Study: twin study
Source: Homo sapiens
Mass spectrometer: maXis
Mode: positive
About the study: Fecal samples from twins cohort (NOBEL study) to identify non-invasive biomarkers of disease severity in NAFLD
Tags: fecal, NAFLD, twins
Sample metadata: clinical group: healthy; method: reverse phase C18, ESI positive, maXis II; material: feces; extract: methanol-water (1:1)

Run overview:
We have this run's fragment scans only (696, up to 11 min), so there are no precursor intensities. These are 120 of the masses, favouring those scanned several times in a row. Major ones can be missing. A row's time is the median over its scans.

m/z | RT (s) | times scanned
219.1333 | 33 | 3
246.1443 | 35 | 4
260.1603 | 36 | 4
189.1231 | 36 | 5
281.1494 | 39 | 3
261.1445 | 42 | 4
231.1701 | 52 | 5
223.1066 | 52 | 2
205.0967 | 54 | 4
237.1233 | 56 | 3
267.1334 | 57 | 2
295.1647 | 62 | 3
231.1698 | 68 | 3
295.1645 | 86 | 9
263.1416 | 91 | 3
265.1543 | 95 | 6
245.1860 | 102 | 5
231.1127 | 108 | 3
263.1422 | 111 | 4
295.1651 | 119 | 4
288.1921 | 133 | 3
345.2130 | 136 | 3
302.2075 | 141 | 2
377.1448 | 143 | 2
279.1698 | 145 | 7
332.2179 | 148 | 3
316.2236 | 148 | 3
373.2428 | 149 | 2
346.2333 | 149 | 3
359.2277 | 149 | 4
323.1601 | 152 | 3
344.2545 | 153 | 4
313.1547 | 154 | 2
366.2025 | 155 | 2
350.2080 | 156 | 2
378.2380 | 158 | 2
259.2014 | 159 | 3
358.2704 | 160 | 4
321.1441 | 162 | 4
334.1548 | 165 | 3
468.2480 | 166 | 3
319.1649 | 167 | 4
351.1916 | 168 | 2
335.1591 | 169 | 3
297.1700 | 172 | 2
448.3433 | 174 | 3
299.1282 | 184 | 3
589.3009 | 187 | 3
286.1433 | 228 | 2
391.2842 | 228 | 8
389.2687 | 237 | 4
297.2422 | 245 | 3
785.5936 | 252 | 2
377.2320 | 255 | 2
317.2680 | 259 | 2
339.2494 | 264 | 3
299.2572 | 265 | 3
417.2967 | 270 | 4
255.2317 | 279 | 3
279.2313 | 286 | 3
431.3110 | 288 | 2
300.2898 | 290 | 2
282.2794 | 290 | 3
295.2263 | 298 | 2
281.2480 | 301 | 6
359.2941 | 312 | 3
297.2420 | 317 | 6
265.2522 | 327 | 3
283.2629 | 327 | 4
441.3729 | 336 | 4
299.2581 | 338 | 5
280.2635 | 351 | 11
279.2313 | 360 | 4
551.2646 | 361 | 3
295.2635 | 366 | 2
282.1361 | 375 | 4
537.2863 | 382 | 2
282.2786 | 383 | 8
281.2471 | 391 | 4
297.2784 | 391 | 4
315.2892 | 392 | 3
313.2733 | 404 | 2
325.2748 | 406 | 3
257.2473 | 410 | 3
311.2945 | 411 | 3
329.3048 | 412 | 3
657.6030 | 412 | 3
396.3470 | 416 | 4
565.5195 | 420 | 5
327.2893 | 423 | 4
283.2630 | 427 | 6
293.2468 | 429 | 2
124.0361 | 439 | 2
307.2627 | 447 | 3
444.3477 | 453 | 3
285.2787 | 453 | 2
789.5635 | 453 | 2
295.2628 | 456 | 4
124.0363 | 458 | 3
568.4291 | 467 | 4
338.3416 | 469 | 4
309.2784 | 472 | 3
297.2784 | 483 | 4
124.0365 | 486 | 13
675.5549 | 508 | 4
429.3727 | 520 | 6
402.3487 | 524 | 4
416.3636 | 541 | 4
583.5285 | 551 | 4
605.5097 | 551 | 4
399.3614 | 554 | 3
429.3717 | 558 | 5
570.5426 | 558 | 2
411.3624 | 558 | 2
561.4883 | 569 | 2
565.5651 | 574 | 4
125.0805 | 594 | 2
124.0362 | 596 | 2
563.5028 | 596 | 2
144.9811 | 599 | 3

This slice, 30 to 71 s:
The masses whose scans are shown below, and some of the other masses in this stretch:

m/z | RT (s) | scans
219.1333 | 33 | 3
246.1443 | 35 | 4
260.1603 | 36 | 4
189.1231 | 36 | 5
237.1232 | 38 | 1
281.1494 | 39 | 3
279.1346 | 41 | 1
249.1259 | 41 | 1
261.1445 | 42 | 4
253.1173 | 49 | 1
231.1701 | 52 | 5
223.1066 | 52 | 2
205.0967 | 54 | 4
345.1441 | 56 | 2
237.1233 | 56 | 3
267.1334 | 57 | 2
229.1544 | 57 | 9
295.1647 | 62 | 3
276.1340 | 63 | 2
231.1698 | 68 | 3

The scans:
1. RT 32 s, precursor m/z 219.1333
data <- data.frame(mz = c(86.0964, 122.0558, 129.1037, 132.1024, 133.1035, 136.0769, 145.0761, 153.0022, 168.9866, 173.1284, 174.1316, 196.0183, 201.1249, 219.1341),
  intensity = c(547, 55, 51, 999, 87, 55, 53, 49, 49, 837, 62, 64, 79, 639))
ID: Tentatively Serylleucine, CC(C)CC(NC(=O)C(N)CO)C(=O)O or a related isomer (C9H18N2O4, [M+H]+). (p = 0.52). Likely class: Carboxylic acids and derivatives. This scan alone may not settle the call.
Peak formulas, by exact mass:
  219.1341: precursor
  173.1284: C8H17N2O2+
  132.1024: C6H14NO2+
  86.0964: C5H12N+
Possible structures for C9H18N2O4 [M+H]+ (probability):
  Serylleucine, CC(C)CC(NC(=O)C(N)CO)C(=O)O: 33%
  CC(C)CC(NC(=O)C(O)CN)C(=O)O: 6%
  something else: 61%

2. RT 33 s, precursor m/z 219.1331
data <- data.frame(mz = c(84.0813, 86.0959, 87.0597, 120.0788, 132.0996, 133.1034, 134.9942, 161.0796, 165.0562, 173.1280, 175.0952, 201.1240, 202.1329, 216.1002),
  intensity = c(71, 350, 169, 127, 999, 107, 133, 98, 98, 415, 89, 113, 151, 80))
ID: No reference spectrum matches. Formula: undetermined. Losses from the precursor: CH2O2 to 173.1280. Small ions: 86.0959 C5H12N+, 84.0813 C5H10N+.

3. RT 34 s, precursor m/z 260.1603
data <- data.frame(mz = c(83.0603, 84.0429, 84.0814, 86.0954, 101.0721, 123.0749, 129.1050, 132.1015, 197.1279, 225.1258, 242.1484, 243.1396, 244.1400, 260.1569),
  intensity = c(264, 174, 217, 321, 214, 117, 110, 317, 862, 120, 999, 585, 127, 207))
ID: C11H22N3O4+; most likely C11H21N3O4 as [M+H]+. No structure assigned. This scan alone may not settle the call. (p = 0.78).
Peak formulas, by exact mass:
  260.1569: precursor
  242.1484: C11H20N3O3+
  197.1279: C10H17N2O2+
  132.1015: C6H14NO2+
  86.0954: C5H12N+
  84.0814: C5H10N+
  83.0603: C4H7N2+
Possible structures for C11H21N3O4 [M+H]+ (probability):
  CC(C)CC(NC(=O)CCC(N)C(N)=O)C(=O)O (in silico): 9%
  Gln-Leu, CC(C)CC(NC(=O)C(N)CCC(N)=O)C(=O)O: 4%
  Leucyl-Gamma-glutamate, CC(C)CC(N)C(=O)NC(=O)CCC(N)C(=O)O: 3%
  something else: 84%

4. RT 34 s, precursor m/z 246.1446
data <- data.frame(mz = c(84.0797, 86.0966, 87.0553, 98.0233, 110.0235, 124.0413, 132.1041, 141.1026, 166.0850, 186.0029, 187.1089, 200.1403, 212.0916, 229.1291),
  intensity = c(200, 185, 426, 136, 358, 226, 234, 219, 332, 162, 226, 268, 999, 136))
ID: The ion is C10H20N3O4+. This scan alone may not settle the call.

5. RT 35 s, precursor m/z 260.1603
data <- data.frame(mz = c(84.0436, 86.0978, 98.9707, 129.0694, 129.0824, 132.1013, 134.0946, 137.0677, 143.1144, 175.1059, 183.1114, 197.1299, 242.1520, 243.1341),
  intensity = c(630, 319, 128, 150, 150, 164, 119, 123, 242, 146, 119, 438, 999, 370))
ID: C11H22N3O4+; most likely C11H21N3O4 as [M+H]+. No structure assigned.

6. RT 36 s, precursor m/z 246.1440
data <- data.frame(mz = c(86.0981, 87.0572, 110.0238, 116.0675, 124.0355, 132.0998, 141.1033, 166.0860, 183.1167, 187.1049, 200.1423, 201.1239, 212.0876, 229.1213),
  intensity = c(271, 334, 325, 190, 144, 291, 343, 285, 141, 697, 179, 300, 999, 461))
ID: The ion is C10H20N3O4+. This scan alone may not settle the call. Some main peaks are unassigned, so the spectrum may be mixed.

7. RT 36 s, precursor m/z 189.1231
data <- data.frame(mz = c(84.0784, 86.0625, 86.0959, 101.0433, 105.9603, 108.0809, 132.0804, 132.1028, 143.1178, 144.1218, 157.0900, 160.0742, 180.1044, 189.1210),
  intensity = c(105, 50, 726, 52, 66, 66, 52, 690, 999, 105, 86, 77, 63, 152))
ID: [M+H]+ of C8H16N2O3; probably Gly-Leu, CC(C)CC(NC(=O)CN)C(=O)O or a near isomer. This scan alone may not settle the call. (p = 0.76).
Peak formulas, by exact mass:
  189.1210: precursor
  143.1178: C7H15N2O+
  108.0809: C7H10N+
  86.0959: C5H12N+

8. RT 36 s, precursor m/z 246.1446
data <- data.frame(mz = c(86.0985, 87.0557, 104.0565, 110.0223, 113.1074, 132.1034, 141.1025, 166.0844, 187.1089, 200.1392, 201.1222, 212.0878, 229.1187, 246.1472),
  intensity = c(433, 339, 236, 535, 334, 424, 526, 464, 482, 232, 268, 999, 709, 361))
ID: The ion is C10H20N3O4+.

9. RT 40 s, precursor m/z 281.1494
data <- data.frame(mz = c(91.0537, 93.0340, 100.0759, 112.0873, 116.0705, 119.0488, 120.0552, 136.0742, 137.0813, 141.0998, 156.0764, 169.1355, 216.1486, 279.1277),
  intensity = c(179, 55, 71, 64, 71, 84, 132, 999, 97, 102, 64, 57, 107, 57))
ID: C14H21N2O4+; most likely C14H20N2O4 as [M+H]+. No structure assigned.

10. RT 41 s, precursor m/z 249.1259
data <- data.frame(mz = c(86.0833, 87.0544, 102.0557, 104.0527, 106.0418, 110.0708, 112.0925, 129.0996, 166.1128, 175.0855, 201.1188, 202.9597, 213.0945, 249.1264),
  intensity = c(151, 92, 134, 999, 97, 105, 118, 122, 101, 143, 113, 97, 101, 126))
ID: C10H21N2O3S+; most likely C10H20N2O3S as [M+H]+. No structure assigned. (p = 0.74).
Peak formulas, by exact mass:
  249.1264: precursor
  104.0527: C4H10NS+
  87.0544: C3H7N2O+
Possible structures for C10H20N2O3S [M+H]+ (probability):
  met-val, CSCCC(N)C(=O)NC(C(=O)O)C(C)C: 10%
  something else: 90%

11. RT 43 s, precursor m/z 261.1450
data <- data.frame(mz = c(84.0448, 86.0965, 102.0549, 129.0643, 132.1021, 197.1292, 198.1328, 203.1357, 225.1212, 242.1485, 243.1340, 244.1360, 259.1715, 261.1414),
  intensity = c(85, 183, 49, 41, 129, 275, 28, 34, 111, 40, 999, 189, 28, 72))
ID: C11H21N2O5+; most likely C11H20N2O5 as [M+H]+. No structure assigned. (p = 0.75). Likely class: Carboxylic acids and derivatives. This scan alone may not settle the call.
Peak formulas, by exact mass:
  261.1414: precursor
  243.1340: C11H19N2O4+
  132.1021: C6H14NO2+
  102.0549: C4H8NO2+
  86.0965: C5H12N+
  84.0448: C4H6NO+
Possible structures for C11H20N2O5 [M+H]+ (probability):
  Glu-Leu, CC(C)CC(NC(=O)C(N)CCC(=O)O)C(=O)O: 11%
  glutamylisoleucine, CCC(C)C(NC(=O)C(N)CCC(=O)O)C(=O)O: 7%
  gamma-Glu-Ile, CCC(C)C(NC(=O)CCC(N)C(=O)O)C(=O)O: 3%
  something else: 79%

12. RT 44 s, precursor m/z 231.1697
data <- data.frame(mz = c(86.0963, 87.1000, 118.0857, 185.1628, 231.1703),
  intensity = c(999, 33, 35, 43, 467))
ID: Tentatively H-Ile-Val-OH, CCC(C)C(N)C(=O)NC(C(=O)O)C(C)C or a related isomer (C11H22N2O3, [M+H]+). (p = 0.51).
Peak formulas, by exact mass:
  231.1703: precursor
  86.0963: C5H12N+

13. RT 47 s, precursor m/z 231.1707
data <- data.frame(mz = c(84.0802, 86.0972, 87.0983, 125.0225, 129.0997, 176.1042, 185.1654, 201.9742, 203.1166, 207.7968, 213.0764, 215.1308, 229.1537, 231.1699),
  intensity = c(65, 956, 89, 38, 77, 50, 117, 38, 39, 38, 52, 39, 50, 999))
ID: C11H23N2O3+; most likely C11H22N2O3 as [M+H]+. No structure assigned. This scan alone may not settle the call. (p = 0.91).
Peak formulas, by exact mass:
  231.1699: precursor
  185.1654: C10H21N2O+
  86.0972: C5H12N+
  84.0802: C5H10N+

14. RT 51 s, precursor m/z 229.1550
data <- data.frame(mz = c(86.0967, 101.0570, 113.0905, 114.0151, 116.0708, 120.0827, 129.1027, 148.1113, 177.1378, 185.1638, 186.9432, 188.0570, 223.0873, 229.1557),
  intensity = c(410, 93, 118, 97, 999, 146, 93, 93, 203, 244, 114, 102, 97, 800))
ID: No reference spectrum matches. Ranked ion formulas (unconfirmed): C11H21N2O3+ 0.22. Small ions: 129.1027 C6H13N2O+, 116.0708 C5H10NO2+, 86.0967 C5H12N+.

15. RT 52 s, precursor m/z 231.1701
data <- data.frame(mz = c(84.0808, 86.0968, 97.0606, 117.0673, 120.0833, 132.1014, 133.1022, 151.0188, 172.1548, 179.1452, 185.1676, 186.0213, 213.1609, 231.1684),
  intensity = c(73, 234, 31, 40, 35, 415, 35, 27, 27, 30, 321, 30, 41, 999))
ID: C11H23N2O3+; most likely C11H22N2O3 as [M+H]+. No structure assigned. This scan alone may not settle the call. (p = 0.92).
Peak formulas, by exact mass:
  231.1684: precursor
  132.1014: C6H14NO2+
  86.0968: C5H12N+
  84.0808: C5H10N+
Possible structures for C11H22N2O3 [M+H]+ (probability):
  Valylleucine, CC(C)CC(NC(=O)C(N)C(C)C)C(=O)O: 23%
  ValylIsoleucine, CCC(C)C(NC(=O)C(N)C(C)C)C(=O)O: 10%
  Leucylvaline, CC(C)CC(N)C(=O)NC(C(=O)O)C(C)C: 4%
  something else: 63%

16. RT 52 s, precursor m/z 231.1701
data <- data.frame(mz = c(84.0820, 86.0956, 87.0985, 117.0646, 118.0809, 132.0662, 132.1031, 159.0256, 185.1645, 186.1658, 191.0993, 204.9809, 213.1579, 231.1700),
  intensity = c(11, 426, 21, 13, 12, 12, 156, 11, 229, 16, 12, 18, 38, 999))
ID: C11H23N2O3+; most likely C11H22N2O3 as [M+H]+. No structure assigned. This scan alone may not settle the call. (p = 0.92).
Peak formulas, by exact mass:
  231.1700: precursor
  185.1645: C10H21N2O+
  86.0956: C5H12N+
Possible structures for C11H22N2O3 [M+H]+ (probability):
  Valylleucine, CC(C)CC(NC(=O)C(N)C(C)C)C(=O)O: 23%
  ValylIsoleucine, CCC(C)C(NC(=O)C(N)C(C)C)C(=O)O: 10%
  Leucylvaline, CC(C)CC(N)C(=O)NC(C(=O)O)C(C)C: 4%
  something else: 63%

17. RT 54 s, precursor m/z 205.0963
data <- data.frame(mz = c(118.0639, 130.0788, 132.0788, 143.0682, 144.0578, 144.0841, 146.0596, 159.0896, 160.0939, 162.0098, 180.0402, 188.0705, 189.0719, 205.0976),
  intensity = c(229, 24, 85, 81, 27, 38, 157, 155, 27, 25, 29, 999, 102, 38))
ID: [M+H]+ of C11H12N2O2, probably Tryptophan, NC(Cc1c[nH]c2ccccc12)C(=O)O. This scan alone may not settle the call. (p = 0.85).
Peak formulas, by exact mass:
  205.0976: precursor
  188.0705: C11H10NO2+
  146.0596: C9H8NO+
  118.0639: C8H8N+
Possible structures for C11H12N2O2 [M+H]+ (probability):
  Tryptophan, NC(Cc1c[nH]c2ccccc12)C(=O)O: 85%
  something else: 15%

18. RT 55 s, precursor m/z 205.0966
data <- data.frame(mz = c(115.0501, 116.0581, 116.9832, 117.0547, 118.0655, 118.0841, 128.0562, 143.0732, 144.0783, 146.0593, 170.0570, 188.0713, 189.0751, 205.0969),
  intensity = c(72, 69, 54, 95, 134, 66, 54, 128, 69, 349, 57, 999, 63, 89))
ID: The ion is C11H13N2O2+. This scan alone may not settle the call.

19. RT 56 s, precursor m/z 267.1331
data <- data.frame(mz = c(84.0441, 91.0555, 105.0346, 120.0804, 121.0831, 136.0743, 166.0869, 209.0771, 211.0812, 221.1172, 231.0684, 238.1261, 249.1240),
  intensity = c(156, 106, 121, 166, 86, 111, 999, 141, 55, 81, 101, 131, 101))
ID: C13H19N2O4+; most likely C13H18N2O4 as [M+H]+. No structure assigned. (p = 0.74).
Peak formulas, by exact mass:
  249.1240: C13H17N2O3+
  166.0869: C9H12NO2+
  120.0804: C8H10N+
  84.0441: C4H6NO+
Possible structures for C13H18N2O4 [M+H]+ (probability):
  H-Thr-Phe-OH, CC(O)C(N)C(=O)NC(Cc1ccccc1)C(=O)O: 31%
  something else: 69%

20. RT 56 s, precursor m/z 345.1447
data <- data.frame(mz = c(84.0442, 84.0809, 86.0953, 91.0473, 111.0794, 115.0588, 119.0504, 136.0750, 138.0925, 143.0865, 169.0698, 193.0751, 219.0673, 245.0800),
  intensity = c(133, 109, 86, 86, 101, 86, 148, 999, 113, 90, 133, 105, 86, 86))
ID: C18H21N2O5+; most likely C18H20N2O5 as [M+H]+. No structure assigned. (p = 0.90).
Peak formulas, by exact mass:
  245.0800: C14H13O4+
  193.0751: C13H9N2+
  136.0750: C8H10NO+
  111.0794: C7H11O+
  86.0953: C5H12N+
  84.0809: C5H10N+
  84.0442: C4H6NO+
Possible structures for C18H20N2O5 [M+H]+ (probability):
  Tyr-Tyr, NC(Cc1ccc(O)cc1)C(=O)NC(Cc1ccc(O)cc1)C(=O)O: 44%
  something else: 56%

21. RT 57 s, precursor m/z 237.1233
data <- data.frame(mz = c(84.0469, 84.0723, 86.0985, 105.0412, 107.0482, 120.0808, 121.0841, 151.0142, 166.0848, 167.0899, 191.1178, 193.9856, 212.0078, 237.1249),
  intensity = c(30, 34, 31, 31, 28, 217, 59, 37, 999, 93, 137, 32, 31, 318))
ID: The ion is C12H17N2O3+. This scan alone may not settle the call.

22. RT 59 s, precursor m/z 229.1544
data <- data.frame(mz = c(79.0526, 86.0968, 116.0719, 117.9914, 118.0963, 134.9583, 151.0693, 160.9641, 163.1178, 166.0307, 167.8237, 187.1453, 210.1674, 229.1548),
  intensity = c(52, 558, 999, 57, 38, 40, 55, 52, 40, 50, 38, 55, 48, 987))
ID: Tentative composition C11H21N2O3+. May be an in-source fragment.

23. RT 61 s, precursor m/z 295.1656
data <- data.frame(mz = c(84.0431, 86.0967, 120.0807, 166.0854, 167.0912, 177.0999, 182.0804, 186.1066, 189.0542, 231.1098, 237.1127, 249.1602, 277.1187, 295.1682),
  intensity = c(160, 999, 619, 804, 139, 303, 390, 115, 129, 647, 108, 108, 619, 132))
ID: Tentatively H-Leu-Tyr-OH, CC(C)CC(N)C(=O)NC(Cc1ccc(O)cc1)C(=O)O or a related isomer (C15H22N2O4, [M+H]+). (p = 0.65). Likely class: Carboxylic acids and derivatives.
Peak formulas, by exact mass:
  249.1602: C14H21N2O2+
  237.1127: C13H17O4+
  182.0804: C9H12NO3+
  166.0854: C9H12NO2+
  120.0807: C8H10N+
  86.0967: C5H12N+
Possible structures for C15H22N2O4 [M+H]+ (probability):
  H-Leu-Tyr-OH, CC(C)CC(N)C(=O)NC(Cc1ccc(O)cc1)C(=O)O: 15%
  Ile-Tyr, CCC(C)C(N)C(=O)NC(Cc1ccc(O)cc1)C(=O)O: 5%
  something else: 80%

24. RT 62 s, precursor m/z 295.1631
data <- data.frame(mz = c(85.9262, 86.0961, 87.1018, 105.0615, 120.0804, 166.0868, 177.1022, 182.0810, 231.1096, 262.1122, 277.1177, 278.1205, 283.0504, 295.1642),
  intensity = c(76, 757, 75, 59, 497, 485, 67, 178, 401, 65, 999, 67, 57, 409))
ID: C15H23N2O4+; most likely C15H22N2O4 as [M+H]+. No structure assigned. This scan alone may not settle the call. (p = 0.86).
Peak formulas, by exact mass:
  295.1642: precursor
  182.0810: C9H12NO3+
  177.1022: C10H13N2O+
  166.0868: C9H12NO2+
  120.0804: C8H10N+
  86.0961: C5H12N+

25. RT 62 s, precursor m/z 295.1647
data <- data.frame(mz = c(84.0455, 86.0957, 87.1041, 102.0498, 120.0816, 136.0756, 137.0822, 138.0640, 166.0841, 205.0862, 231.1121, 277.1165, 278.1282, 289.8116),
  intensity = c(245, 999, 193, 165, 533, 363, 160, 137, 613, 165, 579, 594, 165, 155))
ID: C15H23N2O4+; most likely C15H22N2O4 as [M+H]+. No structure assigned.

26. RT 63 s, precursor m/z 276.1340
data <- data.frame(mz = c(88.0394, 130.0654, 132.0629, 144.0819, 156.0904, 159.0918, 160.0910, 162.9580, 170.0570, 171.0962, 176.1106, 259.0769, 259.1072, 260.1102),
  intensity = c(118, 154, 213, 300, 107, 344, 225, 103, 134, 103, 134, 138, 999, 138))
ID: [M+H]+ of C14H17N3O3; probably tryptophylalanine, CC(NC(=O)C(N)Cc1c[nH]c2ccccc12)C(=O)O or a near isomer. (p = 0.70).
Peak formulas, by exact mass:
  259.1072: C14H15N2O3+
  159.0918: C10H11N2+
  130.0654: C9H8N+
  88.0394: C3H6NO2+

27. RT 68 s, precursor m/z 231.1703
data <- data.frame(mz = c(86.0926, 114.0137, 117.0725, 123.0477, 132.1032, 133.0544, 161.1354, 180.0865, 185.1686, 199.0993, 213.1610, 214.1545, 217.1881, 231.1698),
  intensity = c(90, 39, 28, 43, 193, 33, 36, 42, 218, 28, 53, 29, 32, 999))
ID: The ion is C11H23N2O3+. This scan alone may not settle the call.

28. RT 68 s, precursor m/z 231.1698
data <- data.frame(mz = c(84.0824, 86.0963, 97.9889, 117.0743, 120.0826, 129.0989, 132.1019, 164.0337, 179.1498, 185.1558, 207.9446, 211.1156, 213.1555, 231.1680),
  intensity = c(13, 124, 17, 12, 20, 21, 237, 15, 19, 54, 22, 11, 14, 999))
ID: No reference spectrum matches. Ranked ion formulas (unconfirmed): C11H23N2O3+ 0.70. Top candidate: [M+H]+ of C11H22N2O3. Under C11H23N2O3+: peaks explained: 132.1019 C6H14NO2+, 86.0963 C5H12N+.

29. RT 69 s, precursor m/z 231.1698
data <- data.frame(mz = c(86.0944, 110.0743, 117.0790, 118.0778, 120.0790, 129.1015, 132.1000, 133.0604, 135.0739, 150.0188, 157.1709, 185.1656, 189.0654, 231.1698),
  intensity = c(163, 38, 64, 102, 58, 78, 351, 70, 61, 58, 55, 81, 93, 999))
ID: C11H23N2O3+; most likely C11H22N2O3 as [M+H]+. No structure assigned.

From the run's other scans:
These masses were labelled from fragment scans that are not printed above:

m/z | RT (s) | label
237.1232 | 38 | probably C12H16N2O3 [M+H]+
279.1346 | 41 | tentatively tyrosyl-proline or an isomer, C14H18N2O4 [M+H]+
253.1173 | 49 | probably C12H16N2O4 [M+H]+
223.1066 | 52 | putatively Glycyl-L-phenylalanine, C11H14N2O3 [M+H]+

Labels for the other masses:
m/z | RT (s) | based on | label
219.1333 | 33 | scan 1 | tentatively Serylleucine or an isomer, C9H18N2O4 [M+H]+
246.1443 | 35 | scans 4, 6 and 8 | probably C10H20N3O4+
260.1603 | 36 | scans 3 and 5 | probably C11H21N3O4 [M+H]+
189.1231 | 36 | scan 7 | likely Gly-Leu or an isomer, C8H16N2O3 [M+H]+
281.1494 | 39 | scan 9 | probably C14H20N2O4 [M+H]+
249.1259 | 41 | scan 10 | probably C10H20N2O3S [M+H]+
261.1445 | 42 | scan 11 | probably C11H20N2O5 [M+H]+
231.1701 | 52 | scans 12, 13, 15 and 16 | tentatively H-Ile-Val-OH or an isomer, C11H22N2O3 [M+H]+
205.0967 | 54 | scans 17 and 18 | likely Tryptophan, C11H12N2O2 [M+H]+
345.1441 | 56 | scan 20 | probably C18H20N2O5 [M+H]+
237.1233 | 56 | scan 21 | probably C12H17N2O3+
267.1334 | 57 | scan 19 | probably C13H18N2O4 [M+H]+
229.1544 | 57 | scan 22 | tentatively C11H21N2O3+
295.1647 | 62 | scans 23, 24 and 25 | tentatively H-Leu-Tyr-OH or an isomer, C15H22N2O4 [M+H]+
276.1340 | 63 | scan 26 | likely tryptophylalanine or an isomer, C14H17N3O3 [M+H]+
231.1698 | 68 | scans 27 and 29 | probably C11H22N2O3 [M+H]+